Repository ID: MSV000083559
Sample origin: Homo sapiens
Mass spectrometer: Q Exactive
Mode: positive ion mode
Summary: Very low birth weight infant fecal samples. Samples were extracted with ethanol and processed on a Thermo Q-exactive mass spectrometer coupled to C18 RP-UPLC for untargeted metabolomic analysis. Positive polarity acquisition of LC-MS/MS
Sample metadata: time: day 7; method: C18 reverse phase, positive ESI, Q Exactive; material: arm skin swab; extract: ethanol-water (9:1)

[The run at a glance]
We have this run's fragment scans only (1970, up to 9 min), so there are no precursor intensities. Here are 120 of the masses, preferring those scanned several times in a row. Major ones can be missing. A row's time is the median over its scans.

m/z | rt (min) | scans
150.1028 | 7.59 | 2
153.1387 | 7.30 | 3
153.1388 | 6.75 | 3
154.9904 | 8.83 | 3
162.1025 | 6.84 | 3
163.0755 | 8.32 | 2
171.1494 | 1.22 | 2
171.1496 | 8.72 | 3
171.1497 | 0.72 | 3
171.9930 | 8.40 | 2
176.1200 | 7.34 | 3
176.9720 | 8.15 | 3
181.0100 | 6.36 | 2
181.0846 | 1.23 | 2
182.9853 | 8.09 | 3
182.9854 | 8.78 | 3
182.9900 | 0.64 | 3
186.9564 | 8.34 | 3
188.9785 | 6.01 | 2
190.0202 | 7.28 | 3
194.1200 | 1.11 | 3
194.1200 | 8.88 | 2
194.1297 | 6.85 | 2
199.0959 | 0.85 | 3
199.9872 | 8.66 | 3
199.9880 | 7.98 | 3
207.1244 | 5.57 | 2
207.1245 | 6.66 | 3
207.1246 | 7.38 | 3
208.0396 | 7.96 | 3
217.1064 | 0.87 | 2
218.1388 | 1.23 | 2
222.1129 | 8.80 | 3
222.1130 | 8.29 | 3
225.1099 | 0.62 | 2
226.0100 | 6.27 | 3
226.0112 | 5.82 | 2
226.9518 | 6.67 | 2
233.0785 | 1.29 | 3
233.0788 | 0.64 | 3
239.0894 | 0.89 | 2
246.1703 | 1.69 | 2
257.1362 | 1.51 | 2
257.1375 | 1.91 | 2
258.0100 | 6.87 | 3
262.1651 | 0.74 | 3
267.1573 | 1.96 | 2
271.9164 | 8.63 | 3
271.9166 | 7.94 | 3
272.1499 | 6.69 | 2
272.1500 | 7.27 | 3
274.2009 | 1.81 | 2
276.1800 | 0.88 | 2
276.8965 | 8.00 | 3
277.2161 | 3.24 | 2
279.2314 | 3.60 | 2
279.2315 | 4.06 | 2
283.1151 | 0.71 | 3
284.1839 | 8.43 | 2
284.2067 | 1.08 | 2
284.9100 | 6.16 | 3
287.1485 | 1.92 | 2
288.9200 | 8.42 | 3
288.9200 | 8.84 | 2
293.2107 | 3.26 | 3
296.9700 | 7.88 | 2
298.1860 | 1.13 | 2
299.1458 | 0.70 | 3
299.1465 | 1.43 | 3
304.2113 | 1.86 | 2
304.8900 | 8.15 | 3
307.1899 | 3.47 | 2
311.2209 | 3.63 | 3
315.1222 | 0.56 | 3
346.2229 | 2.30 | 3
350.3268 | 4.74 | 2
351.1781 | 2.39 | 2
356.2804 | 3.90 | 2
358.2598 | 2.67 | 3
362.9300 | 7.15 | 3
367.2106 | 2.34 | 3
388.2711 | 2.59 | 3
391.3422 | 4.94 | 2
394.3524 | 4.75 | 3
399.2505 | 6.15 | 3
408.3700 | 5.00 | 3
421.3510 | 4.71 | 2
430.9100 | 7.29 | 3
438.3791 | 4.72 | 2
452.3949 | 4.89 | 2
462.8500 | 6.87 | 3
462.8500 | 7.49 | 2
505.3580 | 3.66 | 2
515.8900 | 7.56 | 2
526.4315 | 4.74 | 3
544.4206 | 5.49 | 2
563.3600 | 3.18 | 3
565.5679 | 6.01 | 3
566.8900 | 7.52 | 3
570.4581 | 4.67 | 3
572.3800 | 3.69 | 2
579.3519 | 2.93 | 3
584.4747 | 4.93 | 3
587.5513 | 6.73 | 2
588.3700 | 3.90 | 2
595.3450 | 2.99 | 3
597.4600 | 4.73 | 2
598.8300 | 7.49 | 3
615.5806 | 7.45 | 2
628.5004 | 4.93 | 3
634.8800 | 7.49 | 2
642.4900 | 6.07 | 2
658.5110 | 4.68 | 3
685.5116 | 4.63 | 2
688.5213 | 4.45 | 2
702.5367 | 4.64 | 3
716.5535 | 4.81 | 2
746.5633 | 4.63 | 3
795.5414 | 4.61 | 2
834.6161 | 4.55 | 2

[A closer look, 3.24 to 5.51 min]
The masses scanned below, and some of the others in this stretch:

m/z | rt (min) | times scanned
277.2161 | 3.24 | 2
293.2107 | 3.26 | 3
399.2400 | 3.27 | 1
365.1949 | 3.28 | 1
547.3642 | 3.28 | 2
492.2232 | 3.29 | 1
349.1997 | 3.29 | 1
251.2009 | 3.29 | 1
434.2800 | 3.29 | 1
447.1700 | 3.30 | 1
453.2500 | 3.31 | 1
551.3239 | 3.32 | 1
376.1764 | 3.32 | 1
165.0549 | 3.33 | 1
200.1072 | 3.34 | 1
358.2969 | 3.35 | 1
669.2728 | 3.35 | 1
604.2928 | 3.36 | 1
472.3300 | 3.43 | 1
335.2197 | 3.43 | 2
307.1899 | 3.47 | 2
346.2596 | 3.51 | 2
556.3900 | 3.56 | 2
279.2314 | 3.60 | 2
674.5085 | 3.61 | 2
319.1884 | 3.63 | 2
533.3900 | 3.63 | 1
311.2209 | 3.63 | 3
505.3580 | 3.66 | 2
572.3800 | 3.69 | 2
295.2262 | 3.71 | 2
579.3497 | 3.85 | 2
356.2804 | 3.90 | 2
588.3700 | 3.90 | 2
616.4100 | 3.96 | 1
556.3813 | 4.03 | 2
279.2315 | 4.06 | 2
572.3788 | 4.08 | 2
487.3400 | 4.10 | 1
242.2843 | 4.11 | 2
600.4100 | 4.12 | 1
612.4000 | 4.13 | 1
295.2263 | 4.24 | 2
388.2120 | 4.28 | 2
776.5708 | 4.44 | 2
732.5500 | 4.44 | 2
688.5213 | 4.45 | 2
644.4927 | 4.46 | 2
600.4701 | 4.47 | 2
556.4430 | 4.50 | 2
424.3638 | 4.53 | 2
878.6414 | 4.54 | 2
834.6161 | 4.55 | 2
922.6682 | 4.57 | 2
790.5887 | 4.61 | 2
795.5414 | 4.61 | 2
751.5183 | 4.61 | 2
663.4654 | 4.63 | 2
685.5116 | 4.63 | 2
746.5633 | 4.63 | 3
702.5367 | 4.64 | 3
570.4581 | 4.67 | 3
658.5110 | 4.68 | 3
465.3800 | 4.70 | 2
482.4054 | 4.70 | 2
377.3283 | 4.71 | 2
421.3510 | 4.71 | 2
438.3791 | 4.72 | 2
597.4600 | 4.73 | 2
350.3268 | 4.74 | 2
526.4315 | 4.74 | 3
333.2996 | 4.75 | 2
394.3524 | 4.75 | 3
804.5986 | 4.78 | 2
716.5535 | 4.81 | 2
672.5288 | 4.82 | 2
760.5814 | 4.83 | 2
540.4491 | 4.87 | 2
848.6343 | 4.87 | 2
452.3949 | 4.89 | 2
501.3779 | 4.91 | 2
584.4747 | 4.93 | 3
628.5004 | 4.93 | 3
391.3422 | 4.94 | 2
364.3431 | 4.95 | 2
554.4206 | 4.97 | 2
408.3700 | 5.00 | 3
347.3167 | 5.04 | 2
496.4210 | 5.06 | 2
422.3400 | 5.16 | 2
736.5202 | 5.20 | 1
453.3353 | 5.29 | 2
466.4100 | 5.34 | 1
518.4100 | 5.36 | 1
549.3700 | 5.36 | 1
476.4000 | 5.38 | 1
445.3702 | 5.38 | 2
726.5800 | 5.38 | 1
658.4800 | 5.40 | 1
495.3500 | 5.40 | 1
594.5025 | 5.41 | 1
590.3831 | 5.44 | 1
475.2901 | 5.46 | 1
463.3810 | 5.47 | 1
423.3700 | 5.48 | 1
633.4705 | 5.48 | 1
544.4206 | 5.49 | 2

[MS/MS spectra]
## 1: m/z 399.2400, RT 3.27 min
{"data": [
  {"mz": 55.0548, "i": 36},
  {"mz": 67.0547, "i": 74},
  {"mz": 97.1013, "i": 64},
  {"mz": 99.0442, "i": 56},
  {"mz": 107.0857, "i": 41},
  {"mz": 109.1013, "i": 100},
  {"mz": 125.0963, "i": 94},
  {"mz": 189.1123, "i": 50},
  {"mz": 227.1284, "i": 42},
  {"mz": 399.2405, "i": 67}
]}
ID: Fragments: 125.0963 C8H13O+, 109.1013 C8H13+, 97.1013 C7H13+, 67.0547 C5H7+. Ion C21H35O7+, likely [M+H]+ of C21H34O7; structure open.

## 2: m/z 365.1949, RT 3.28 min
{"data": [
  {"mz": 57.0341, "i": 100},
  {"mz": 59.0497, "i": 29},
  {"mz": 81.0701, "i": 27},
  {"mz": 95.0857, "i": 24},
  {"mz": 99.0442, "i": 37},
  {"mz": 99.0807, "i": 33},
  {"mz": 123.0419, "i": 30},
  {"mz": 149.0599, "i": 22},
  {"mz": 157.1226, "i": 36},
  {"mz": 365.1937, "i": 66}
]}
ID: Tentative composition C18H30NaO6+. This scan alone may not settle the call.

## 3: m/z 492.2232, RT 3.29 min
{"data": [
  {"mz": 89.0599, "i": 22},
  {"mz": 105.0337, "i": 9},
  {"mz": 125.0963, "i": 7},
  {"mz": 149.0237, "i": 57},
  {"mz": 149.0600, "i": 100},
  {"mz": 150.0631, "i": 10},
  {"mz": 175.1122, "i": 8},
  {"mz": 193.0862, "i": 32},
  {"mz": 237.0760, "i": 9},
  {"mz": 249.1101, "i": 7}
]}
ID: Fragments: 193.0862 C11H13O3+, 149.0600 C9H9O2+, 149.0237 C8H5O3+. Ion C25H34NO9+, likely [M+NH4]+ of C25H30O9; structure open.

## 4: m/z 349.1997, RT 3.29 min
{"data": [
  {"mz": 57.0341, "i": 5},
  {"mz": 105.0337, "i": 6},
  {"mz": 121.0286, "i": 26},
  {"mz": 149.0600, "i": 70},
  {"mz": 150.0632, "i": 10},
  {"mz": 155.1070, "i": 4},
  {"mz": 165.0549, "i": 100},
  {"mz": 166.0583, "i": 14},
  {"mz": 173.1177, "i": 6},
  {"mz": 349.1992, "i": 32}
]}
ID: Tentative composition C20H29O5+. May be an in-source fragment.

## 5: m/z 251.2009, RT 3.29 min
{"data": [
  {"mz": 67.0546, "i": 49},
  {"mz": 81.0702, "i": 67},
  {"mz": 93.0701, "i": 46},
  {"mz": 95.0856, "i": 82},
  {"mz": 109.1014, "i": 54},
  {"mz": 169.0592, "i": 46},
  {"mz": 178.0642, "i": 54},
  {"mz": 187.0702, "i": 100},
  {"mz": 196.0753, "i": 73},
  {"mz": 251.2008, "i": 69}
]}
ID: Assigned product ions: 109.1014 C8H13+, 95.0856 C7H11+, 81.0702 C6H9+, 67.0546 C5H7+. The ion is C16H27O2+.

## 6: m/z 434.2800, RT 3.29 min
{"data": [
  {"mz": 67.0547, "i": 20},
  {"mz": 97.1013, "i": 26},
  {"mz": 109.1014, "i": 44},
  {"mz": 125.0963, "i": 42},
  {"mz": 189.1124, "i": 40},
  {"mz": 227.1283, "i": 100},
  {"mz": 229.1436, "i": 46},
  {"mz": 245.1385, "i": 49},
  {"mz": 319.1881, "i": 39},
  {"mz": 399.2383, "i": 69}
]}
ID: By mass alone: 109.1014 C8H13+, 97.1013 C7H13+, 67.0547 C5H7+. Formula: undetermined. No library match.

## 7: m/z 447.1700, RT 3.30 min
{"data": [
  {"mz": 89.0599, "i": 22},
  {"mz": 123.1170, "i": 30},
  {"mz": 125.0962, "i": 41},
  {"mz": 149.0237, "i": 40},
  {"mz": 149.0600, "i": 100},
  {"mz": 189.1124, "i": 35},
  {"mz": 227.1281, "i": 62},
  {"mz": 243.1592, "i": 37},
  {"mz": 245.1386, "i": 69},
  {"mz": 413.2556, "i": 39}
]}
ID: By mass alone: 123.1170 C9H15+, 89.0599 C4H9O2+. Possible markers: 89.0599 (polyethylene glycol unit). Ranked ion formulas (unconfirmed): C16H31O14+ 0.37. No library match.

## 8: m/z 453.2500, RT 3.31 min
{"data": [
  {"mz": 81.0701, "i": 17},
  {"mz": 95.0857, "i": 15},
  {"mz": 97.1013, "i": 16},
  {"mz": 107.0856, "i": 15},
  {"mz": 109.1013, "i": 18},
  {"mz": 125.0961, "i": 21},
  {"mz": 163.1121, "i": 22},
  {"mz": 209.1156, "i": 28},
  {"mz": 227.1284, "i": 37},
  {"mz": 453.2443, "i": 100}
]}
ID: Possibly a dimer of the ion at 227.1284. By mass alone: 109.1013 C8H13+, 107.0856 C8H11+, 97.1013 C7H13+, 95.0857 C7H11+, 81.0701 C6H9+. Formula: undetermined. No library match.

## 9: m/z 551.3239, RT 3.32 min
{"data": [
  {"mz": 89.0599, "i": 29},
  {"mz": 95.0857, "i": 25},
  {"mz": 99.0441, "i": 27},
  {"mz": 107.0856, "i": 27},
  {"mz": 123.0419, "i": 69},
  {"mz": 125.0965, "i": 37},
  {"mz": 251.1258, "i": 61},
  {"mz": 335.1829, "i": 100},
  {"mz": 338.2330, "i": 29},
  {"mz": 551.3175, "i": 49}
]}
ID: By mass alone: 107.0856 C8H11+, 95.0857 C7H11+, 89.0599 C4H9O2+. Possible markers: 89.0599 (polyethylene glycol unit). Formula: undetermined. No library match.

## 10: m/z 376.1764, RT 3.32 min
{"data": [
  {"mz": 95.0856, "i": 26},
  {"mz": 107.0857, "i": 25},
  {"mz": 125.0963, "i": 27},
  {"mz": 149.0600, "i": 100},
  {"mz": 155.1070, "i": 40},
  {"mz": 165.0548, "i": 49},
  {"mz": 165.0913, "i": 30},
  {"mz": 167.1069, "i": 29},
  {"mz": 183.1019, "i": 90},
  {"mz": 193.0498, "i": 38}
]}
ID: Tentative composition C20H26NO6+. This scan alone may not settle the call.

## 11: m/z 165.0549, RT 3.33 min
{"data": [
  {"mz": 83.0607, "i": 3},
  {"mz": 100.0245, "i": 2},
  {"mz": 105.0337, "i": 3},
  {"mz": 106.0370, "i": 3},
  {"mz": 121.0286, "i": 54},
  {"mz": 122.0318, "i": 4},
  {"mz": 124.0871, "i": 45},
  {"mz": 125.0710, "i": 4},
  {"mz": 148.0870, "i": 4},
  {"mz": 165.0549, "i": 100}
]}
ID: Peaks explained: 121.0286 C7H5O2+, 105.0337 C7H5O+. Tentative composition C9H9O3+.

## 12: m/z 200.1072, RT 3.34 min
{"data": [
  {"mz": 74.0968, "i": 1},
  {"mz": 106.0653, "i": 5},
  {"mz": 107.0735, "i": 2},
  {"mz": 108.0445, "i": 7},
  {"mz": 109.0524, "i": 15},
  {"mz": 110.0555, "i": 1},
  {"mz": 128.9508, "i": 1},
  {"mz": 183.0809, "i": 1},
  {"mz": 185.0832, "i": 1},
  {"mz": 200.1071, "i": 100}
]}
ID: Assigned product ions: 183.0809 C13H11O+, 108.0445 C6H6NO+, 106.0653 C7H8N+. Ion C13H14NO+, likely [M+H]+ of C13H13NO; structure open. Likely class: Benzene and substituted derivatives.
Ranked candidates for C13H13NO [M+H]+: p-(p-Toluidino)phenol, Cc1ccc(Nc2ccc(O)cc2)cc1 (0.16); 4-(2-methylanilino)phenol, Cc1ccccc1Nc1ccc(O)cc1 (0.03); not listed (0.81)

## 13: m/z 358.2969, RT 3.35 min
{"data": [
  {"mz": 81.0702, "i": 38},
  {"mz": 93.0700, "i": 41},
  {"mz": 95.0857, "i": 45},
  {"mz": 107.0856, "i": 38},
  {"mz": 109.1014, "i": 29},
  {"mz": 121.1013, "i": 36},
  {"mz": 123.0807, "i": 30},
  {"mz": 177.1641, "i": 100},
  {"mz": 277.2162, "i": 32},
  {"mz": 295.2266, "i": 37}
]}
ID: Ion C20H40NO4+, likely [M+NH4]+ of C20H36O4; structure open. This scan alone may not settle the call.

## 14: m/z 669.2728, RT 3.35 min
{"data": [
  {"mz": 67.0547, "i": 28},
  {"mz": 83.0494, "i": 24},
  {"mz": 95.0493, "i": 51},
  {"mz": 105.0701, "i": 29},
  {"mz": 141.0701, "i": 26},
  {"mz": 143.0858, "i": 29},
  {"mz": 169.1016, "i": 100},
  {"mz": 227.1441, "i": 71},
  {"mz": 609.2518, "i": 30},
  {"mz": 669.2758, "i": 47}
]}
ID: Precursor loses C2H4O2 to 609.2518. Ion C30H46NaO15+, likely [M+Na]+ of C30H46O15; structure open. Another ion of the same compound would help confirm this.

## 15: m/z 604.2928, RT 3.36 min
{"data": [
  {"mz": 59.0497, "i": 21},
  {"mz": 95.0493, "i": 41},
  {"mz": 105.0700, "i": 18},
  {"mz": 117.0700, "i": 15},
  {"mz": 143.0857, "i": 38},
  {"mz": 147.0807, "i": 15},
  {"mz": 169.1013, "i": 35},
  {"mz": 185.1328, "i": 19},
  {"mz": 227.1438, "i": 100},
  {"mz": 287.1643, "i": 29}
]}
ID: Ion C28H46NO13+, likely [M+NH4]+ of C28H42O13; structure open. This scan alone may not settle the call.

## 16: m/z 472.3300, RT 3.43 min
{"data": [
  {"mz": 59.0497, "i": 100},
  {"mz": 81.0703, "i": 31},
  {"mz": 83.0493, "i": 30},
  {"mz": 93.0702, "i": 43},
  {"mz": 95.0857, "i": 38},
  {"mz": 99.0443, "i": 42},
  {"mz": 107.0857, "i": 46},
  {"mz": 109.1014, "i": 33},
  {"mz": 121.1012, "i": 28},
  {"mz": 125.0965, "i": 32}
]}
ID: By mass alone: 109.1014 C8H13+, 107.0857 C8H11+, 95.0857 C7H11+, 93.0702 C7H9+, 59.0497 C3H7O+. Ranked ion formulas (unconfirmed): C25H46NO7+ 0.13. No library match.

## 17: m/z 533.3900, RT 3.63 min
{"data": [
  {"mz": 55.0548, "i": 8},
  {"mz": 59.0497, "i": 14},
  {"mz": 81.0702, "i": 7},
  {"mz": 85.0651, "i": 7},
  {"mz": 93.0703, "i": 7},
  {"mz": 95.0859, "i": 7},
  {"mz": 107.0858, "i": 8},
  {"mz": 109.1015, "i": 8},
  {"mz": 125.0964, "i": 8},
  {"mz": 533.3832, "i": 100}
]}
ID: By mass alone: 109.1015 C8H13+, 107.0858 C8H11+, 93.0703 C7H9+, 59.0497 C3H7O+, 55.0548 C4H7+. Formula: undetermined. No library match.

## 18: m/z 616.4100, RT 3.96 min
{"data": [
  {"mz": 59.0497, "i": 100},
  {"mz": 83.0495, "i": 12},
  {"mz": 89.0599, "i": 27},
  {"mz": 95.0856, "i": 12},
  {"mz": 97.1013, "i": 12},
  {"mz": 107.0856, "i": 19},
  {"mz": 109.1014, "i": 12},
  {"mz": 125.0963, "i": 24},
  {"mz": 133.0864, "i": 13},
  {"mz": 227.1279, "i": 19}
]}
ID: By mass alone: 109.1014 C8H13+, 107.0856 C8H11+, 97.1013 C7H13+, 89.0599 C4H9O2+, 59.0497 C3H7O+. Possible markers: 89.0599 (polyethylene glycol unit). Formula: undetermined. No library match.

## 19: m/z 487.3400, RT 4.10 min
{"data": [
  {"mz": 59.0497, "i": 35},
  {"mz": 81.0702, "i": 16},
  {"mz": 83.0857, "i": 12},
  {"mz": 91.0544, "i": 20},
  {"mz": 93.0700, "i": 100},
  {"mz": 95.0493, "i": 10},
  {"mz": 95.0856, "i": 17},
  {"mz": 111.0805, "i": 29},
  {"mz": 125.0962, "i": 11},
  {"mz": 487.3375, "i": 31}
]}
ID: Fragments: 111.0805 C7H11O+, 93.0700 C7H9+, 91.0544 C7H7+, 59.0497 C3H7O+. The ion is C30H47O5+.

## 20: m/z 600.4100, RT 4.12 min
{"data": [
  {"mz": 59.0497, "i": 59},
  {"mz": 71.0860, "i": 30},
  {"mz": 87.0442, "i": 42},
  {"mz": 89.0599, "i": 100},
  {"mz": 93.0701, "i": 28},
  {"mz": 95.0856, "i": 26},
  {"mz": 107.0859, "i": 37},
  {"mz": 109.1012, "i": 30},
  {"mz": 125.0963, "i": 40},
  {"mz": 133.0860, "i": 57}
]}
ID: Tentative composition C30H59NNaO9+. Another ion of the same compound would help confirm this.

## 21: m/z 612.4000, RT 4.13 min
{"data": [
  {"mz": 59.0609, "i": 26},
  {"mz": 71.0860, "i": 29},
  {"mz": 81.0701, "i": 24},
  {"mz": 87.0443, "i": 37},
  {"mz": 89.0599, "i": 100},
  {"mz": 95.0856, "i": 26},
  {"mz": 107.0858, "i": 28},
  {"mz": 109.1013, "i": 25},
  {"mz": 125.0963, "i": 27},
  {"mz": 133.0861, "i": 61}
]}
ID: By mass alone: 107.0858 C8H11+, 89.0599 C4H9O2+, 87.0443 C4H7O2+, 71.0860 C5H11+, 59.0609 C2H7N2+. Possible markers: 89.0599 (polyethylene glycol unit). Formula: undetermined. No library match.

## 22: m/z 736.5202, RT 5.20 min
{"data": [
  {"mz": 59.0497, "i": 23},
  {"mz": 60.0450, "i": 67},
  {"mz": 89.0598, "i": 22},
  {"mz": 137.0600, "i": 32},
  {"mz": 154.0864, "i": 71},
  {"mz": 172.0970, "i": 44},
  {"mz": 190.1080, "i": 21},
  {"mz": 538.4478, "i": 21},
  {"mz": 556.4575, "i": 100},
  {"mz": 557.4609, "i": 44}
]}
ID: The ion is C36H75NNaO12+. Another ion of the same compound would help confirm this.

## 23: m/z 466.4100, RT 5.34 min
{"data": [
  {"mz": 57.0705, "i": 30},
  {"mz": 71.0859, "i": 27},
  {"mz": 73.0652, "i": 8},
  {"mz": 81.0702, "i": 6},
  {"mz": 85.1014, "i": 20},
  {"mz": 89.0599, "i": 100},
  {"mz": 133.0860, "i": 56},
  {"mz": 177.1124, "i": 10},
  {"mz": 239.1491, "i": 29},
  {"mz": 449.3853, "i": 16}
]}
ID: Precursor loses NH3 to 449.3853. Assigned product ions: 239.1491 C10H23O6+, 85.1014 C6H13+, 71.0859 C5H11+, 57.0705 C4H9+. [M+NH4]+ of C25H52O6; a weak lead is CCCCCCCCCCCCCCCOCCOCCOCCOCCOCCO or something close to it. Likely class: Organooxygen compounds.

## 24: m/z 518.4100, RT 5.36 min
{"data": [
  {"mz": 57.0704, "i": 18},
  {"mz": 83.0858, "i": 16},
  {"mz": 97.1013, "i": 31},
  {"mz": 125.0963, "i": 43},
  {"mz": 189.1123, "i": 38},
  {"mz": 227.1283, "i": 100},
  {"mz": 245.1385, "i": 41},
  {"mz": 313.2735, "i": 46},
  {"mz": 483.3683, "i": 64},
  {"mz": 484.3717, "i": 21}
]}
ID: Fragment formulas: 483.3683 C28H51O6+, 313.2735 C19H37O3+, 245.1385 C12H21O5+, 227.1283 C12H19O4+, 189.1123 C9H17O4+, 125.0963 C8H13O+. Tentative composition C28H56NO7+.

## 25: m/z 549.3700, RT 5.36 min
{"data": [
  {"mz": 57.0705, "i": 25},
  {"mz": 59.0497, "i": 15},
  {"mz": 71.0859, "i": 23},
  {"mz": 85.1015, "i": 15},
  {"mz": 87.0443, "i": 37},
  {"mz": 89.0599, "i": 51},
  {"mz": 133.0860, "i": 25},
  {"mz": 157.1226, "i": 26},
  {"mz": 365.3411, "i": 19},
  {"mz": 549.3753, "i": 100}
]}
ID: By mass alone: 89.0599 C4H9O2+, 87.0443 C4H7O2+, 71.0859 C5H11+, 59.0497 C3H7O+, 57.0705 C4H9+. Possible markers: 89.0599 (polyethylene glycol unit). Formula: undetermined. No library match.

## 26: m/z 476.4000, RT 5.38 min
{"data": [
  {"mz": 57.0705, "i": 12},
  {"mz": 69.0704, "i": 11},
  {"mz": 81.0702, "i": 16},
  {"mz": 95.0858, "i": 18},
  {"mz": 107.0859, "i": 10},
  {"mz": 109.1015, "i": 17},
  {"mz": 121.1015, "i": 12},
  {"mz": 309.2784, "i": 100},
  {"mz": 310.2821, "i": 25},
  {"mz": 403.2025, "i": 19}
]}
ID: Peaks explained: 121.1015 C9H13+, 109.1015 C8H13+, 95.0858 C7H11+, 81.0702 C6H9+, 69.0704 C5H9+, 57.0705 C4H9+. The ion is C26H54NO6+. Some main peaks are unassigned, so the spectrum may be mixed.

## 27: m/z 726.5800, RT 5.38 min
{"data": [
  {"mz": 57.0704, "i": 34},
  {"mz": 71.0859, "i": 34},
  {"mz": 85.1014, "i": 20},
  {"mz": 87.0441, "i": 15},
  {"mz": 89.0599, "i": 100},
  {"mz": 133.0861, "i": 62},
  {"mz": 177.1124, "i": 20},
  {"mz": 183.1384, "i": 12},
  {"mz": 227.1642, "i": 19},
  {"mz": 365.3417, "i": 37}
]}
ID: By mass alone: 89.0599 C4H9O2+, 87.0441 C4H7O2+, 85.1014 C6H13+, 71.0859 C5H11+, 57.0704 C4H9+. Possible markers: 89.0599 (polyethylene glycol unit). Formula: undetermined. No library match.

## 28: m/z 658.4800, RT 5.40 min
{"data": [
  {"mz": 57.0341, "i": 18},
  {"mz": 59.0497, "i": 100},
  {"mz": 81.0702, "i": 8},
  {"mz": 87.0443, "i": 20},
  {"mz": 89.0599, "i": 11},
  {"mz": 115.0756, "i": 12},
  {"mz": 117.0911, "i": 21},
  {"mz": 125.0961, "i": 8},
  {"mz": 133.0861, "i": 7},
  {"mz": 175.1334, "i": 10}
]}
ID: By mass alone: 89.0599 C4H9O2+, 87.0443 C4H7O2+, 81.0702 C6H9+, 59.0497 C3H7O+, 57.0341 C3H5O+. Ranked ion formulas (unconfirmed): C36H69NO7P+ 0.44. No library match.

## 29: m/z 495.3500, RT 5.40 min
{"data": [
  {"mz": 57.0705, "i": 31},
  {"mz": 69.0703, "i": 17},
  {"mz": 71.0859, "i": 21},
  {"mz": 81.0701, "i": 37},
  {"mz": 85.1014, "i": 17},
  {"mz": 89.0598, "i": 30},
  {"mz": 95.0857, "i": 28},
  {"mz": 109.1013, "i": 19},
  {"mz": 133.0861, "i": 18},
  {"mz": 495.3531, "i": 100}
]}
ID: By mass alone: 95.0857 C7H11+, 89.0598 C4H9O2+, 81.0701 C6H9+, 71.0859 C5H11+, 57.0705 C4H9+. Possible markers: 89.0598 (polyethylene glycol unit). Formula: undetermined. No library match.

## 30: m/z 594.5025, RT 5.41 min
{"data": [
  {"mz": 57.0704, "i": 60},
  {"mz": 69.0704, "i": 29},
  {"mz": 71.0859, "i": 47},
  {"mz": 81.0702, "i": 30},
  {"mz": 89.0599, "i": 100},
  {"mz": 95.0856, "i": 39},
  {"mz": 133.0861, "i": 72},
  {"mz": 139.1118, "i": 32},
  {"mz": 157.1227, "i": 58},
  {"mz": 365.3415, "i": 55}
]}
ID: By mass alone: 95.0856 C7H11+, 89.0599 C4H9O2+, 81.0702 C6H9+, 71.0859 C5H11+, 57.0704 C4H9+. Possible markers: 89.0599 (polyethylene glycol unit). Formula: undetermined. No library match.

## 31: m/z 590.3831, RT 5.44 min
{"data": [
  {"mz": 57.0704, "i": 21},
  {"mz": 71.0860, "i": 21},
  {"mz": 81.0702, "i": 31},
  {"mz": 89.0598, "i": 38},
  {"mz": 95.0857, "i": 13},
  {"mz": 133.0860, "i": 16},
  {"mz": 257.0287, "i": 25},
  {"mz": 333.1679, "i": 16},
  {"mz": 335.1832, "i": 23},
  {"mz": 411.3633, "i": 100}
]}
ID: By mass alone: 95.0857 C7H11+, 89.0598 C4H9O2+, 81.0702 C6H9+, 71.0860 C5H11+, 57.0704 C4H9+. Possible markers: 89.0598 (polyethylene glycol unit). Formula: undetermined. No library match.

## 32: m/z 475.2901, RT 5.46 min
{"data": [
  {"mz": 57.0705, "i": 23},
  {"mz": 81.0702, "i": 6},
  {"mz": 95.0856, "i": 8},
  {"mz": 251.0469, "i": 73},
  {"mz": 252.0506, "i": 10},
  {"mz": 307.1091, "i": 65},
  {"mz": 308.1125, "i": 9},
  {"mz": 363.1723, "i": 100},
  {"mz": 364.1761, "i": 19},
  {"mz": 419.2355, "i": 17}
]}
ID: By mass alone: 95.0856 C7H11+, 81.0702 C6H9+, 57.0705 C4H9+. Formula: undetermined. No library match.

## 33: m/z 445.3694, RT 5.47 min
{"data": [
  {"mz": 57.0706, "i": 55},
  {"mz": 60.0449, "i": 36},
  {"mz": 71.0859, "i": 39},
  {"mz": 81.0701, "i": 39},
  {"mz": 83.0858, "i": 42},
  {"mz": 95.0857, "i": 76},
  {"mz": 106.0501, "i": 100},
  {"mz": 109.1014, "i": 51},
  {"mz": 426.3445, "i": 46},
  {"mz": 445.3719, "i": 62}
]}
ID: Tentative composition C29H49O3+. This scan alone may not settle the call.

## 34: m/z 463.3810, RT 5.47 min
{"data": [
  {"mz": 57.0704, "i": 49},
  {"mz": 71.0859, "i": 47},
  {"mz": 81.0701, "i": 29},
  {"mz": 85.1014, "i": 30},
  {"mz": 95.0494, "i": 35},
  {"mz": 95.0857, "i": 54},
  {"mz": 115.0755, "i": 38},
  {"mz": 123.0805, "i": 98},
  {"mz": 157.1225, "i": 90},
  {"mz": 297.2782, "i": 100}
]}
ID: Tentative composition C29H51O4+. This scan alone may not settle the call.

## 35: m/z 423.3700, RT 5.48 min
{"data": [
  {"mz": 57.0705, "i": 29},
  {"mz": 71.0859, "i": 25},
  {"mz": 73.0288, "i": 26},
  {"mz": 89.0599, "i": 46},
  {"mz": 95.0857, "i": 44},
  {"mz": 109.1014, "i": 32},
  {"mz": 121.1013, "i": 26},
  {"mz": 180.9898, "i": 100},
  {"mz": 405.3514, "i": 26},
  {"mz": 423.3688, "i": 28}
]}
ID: By mass alone: 121.1013 C9H13+, 109.1014 C8H13+, 95.0857 C7H11+, 89.0599 C4H9O2+, 57.0705 C4H9+. Possible markers: 89.0599 (polyethylene glycol unit). Formula: undetermined. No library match.

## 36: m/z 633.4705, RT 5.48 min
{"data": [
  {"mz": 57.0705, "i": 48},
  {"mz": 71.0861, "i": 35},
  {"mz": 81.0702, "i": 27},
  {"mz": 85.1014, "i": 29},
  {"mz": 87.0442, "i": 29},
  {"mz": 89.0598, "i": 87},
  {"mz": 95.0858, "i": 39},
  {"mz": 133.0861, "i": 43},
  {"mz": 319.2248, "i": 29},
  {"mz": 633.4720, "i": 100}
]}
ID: Assigned product ions: 95.0858 C7H11+, 57.0705 C4H9+. Ion C36H66NaO7+, likely [M+Na]+ of C36H66O7; structure open.

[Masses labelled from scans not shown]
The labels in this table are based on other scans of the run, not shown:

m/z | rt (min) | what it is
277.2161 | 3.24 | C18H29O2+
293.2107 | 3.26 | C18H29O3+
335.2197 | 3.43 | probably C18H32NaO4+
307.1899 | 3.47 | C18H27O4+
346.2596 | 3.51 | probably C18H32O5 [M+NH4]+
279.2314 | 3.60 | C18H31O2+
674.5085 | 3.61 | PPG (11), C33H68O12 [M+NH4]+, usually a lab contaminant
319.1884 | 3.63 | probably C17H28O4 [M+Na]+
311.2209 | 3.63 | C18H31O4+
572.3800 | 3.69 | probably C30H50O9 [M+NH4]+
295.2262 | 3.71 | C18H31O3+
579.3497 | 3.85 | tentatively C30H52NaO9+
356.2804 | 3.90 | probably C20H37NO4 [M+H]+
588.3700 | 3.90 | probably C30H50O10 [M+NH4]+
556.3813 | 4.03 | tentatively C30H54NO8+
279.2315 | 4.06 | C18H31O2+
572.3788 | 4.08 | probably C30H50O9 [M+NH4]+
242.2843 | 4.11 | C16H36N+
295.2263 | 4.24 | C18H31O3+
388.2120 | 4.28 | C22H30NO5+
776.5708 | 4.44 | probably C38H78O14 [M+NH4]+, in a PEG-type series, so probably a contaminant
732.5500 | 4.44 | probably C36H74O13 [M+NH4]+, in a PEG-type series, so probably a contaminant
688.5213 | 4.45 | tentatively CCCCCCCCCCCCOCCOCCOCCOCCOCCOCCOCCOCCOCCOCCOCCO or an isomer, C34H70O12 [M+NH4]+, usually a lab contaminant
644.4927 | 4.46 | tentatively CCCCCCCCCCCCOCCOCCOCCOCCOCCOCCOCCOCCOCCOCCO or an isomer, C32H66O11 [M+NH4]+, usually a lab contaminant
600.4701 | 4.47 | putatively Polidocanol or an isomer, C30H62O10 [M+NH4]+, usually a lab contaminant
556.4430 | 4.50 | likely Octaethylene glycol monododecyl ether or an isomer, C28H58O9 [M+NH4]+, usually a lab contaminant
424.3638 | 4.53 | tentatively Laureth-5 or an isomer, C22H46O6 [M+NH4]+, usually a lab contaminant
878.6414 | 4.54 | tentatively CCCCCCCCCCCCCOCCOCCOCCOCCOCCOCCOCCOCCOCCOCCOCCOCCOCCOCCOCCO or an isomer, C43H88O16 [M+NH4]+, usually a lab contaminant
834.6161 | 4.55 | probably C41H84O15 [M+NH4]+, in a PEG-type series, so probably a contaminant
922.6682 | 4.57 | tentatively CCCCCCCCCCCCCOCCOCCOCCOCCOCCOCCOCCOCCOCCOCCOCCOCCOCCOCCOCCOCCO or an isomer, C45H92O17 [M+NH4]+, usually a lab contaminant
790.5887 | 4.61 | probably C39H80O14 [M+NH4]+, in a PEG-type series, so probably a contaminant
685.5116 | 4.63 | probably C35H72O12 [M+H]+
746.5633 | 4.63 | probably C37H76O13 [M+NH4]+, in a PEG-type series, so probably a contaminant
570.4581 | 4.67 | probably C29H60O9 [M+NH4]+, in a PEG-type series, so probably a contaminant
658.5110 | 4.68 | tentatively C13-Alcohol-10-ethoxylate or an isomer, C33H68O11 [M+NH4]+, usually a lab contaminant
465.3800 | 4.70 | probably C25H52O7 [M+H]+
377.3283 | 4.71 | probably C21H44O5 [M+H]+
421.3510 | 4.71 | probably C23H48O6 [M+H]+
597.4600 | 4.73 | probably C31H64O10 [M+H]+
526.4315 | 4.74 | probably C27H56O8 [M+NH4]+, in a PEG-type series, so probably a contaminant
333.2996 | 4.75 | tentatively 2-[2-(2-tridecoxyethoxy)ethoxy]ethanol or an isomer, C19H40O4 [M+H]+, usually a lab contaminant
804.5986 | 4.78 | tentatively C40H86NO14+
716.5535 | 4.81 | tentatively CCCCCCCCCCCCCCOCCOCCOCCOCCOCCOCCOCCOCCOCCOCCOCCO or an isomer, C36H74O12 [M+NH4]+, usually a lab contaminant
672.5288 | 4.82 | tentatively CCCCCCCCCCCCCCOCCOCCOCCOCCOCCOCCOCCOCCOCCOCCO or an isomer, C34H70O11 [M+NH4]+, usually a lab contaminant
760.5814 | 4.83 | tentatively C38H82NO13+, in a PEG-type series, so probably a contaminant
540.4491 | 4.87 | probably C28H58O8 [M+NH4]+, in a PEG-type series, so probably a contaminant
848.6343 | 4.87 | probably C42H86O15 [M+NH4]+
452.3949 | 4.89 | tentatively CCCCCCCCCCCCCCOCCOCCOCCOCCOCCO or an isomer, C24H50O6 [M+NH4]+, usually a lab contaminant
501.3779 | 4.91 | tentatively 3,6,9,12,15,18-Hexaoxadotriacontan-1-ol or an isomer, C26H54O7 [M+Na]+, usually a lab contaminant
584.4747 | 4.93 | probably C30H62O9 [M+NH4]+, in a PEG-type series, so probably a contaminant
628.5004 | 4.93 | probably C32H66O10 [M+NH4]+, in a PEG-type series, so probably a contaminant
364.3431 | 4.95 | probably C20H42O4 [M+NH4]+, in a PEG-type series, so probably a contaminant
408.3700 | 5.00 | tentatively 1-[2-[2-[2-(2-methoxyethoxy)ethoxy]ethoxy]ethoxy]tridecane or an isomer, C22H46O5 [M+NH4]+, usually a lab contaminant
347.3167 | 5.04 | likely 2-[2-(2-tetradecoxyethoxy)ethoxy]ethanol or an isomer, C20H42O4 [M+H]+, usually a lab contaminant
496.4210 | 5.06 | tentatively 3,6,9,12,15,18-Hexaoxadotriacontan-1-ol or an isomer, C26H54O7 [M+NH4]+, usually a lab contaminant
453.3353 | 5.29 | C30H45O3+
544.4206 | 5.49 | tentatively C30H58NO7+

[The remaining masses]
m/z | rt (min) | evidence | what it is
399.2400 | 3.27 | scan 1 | probably C21H34O7 [M+H]+
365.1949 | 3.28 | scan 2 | tentatively C18H30NaO6+
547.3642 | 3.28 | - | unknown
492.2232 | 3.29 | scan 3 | probably C25H30O9 [M+NH4]+
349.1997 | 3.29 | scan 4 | tentatively C20H29O5+
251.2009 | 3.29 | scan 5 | C16H27O2+
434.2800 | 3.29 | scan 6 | unknown
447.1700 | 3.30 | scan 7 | unknown
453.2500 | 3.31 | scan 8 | unknown
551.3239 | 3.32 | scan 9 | unknown
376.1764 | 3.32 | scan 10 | tentatively C20H26NO6+
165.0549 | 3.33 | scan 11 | tentatively C9H9O3+
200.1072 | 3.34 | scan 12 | probably C13H13NO [M+H]+
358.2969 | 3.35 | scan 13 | probably C20H36O4 [M+NH4]+
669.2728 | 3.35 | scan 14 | probably C30H46O15 [M+Na]+
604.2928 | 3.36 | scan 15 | probably C28H42O13 [M+NH4]+
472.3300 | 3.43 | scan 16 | unknown
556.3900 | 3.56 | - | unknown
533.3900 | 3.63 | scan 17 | unknown
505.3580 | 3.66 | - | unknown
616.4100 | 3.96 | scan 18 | unknown
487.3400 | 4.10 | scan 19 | C30H47O5+
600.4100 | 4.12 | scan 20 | tentatively C30H59NNaO9+
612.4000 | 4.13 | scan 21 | unknown
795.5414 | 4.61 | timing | probably [M+Na]+ of the molecule that gives 790.5887 (C39H80O14), in a PEG-type series, so probably a contaminant
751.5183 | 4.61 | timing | probably [M+Na]+ of the molecule that gives 746.5633 (C37H76O13), in a PEG-type series, so probably a contaminant
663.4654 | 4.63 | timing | probably [M+Na]+ of the molecule that gives 658.5110 (tentatively C13-Alcohol-10-ethoxylate or an isomer), usually a lab contaminant
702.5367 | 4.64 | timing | probably [M+NH4]+ of the molecule that gives 685.5116 (C35H72O12)
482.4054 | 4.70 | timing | probably [M+NH4]+ of the molecule that gives 465.3800 (C25H52O7)
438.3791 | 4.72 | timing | probably [M+NH4]+ of the molecule that gives 421.3510 (C23H48O6)
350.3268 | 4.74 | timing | probably [M+NH4]+ of the molecule that gives 333.2996 (tentatively 2-[2-(2-tridecoxyethoxy)ethoxy]ethanol or an isomer), usually a lab contaminant
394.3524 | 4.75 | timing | probably [M+NH4]+ of the molecule that gives 377.3283 (C21H44O5)
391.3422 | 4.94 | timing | probably [M+H]+ of the molecule that gives 408.3700 (C22H46O5), usually a lab contaminant
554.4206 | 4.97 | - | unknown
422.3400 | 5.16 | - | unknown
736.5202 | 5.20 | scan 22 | probably C36H75NNaO12+
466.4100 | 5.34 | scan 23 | tentatively CCCCCCCCCCCCCCCOCCOCCOCCOCCOCCO or an isomer, C25H52O6 [M+NH4]+, usually a lab contaminant
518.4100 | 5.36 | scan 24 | tentatively C28H56NO7+
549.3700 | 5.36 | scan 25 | unknown
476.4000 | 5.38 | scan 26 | probably C26H54NO6+ (the spectrum may be mixed)
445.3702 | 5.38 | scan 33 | tentatively C29H49O3+
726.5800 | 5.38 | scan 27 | unknown
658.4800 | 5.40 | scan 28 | unknown
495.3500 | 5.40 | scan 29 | unknown
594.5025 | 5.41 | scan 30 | unknown
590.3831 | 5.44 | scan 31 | unknown
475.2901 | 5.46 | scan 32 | unknown
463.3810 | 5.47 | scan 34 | tentatively C29H51O4+
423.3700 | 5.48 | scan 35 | unknown
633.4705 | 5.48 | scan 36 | probably C36H66O7 [M+Na]+

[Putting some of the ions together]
- At 4.61 min, 2 masses probably come from one molecule, C39H80O14, in a PEG-type series, so probably a contaminant: 790.5887 [M+NH4]+ and 795.5414 [M+Na]+.
- At 4.63 min, 2 masses probably come from one molecule, C35H72O12: 685.5116 [M+H]+ and 702.5367 [M+NH4]+.
- At 4.63 min, 2 masses probably come from one molecule, C37H76O13, in a PEG-type series, so probably a contaminant: 746.5633 [M+NH4]+ and 751.5183 [M+Na]+.
- At 4.68 min, 2 masses probably come from one molecule, tentatively C13-Alcohol-10-ethoxylate or an isomer (C33H68O11), usually a lab contaminant: 658.5110 [M+NH4]+ and 663.4654 [M+Na]+.
- At 4.70 min, 2 masses probably come from one molecule, C25H52O7: 465.3800 [M+H]+ and 482.4054 [M+NH4]+.
- At 4.71 min, 2 masses probably come from one molecule, C21H44O5: 377.3283 [M+H]+ and 394.3524 [M+NH4]+.
- At 4.71 min, 2 masses probably come from one molecule, C23H48O6: 421.3510 [M+H]+ and 438.3791 [M+NH4]+.
- At 4.75 min, 2 masses probably come from one molecule, tentatively 2-[2-(2-tridecoxyethoxy)ethoxy]ethanol or an isomer (C19H40O4), usually a lab contaminant: 333.2996 [M+H]+ and 350.3268 [M+NH4]+.
- At 5.00 min, 2 masses probably come from one molecule, tentatively 1-[2-[2-[2-(2-methoxyethoxy)ethoxy]ethoxy]ethoxy]tridecane or an isomer (C22H46O5), usually a lab contaminant: 408.3700 [M+NH4]+ and 391.3422 [M+H]+.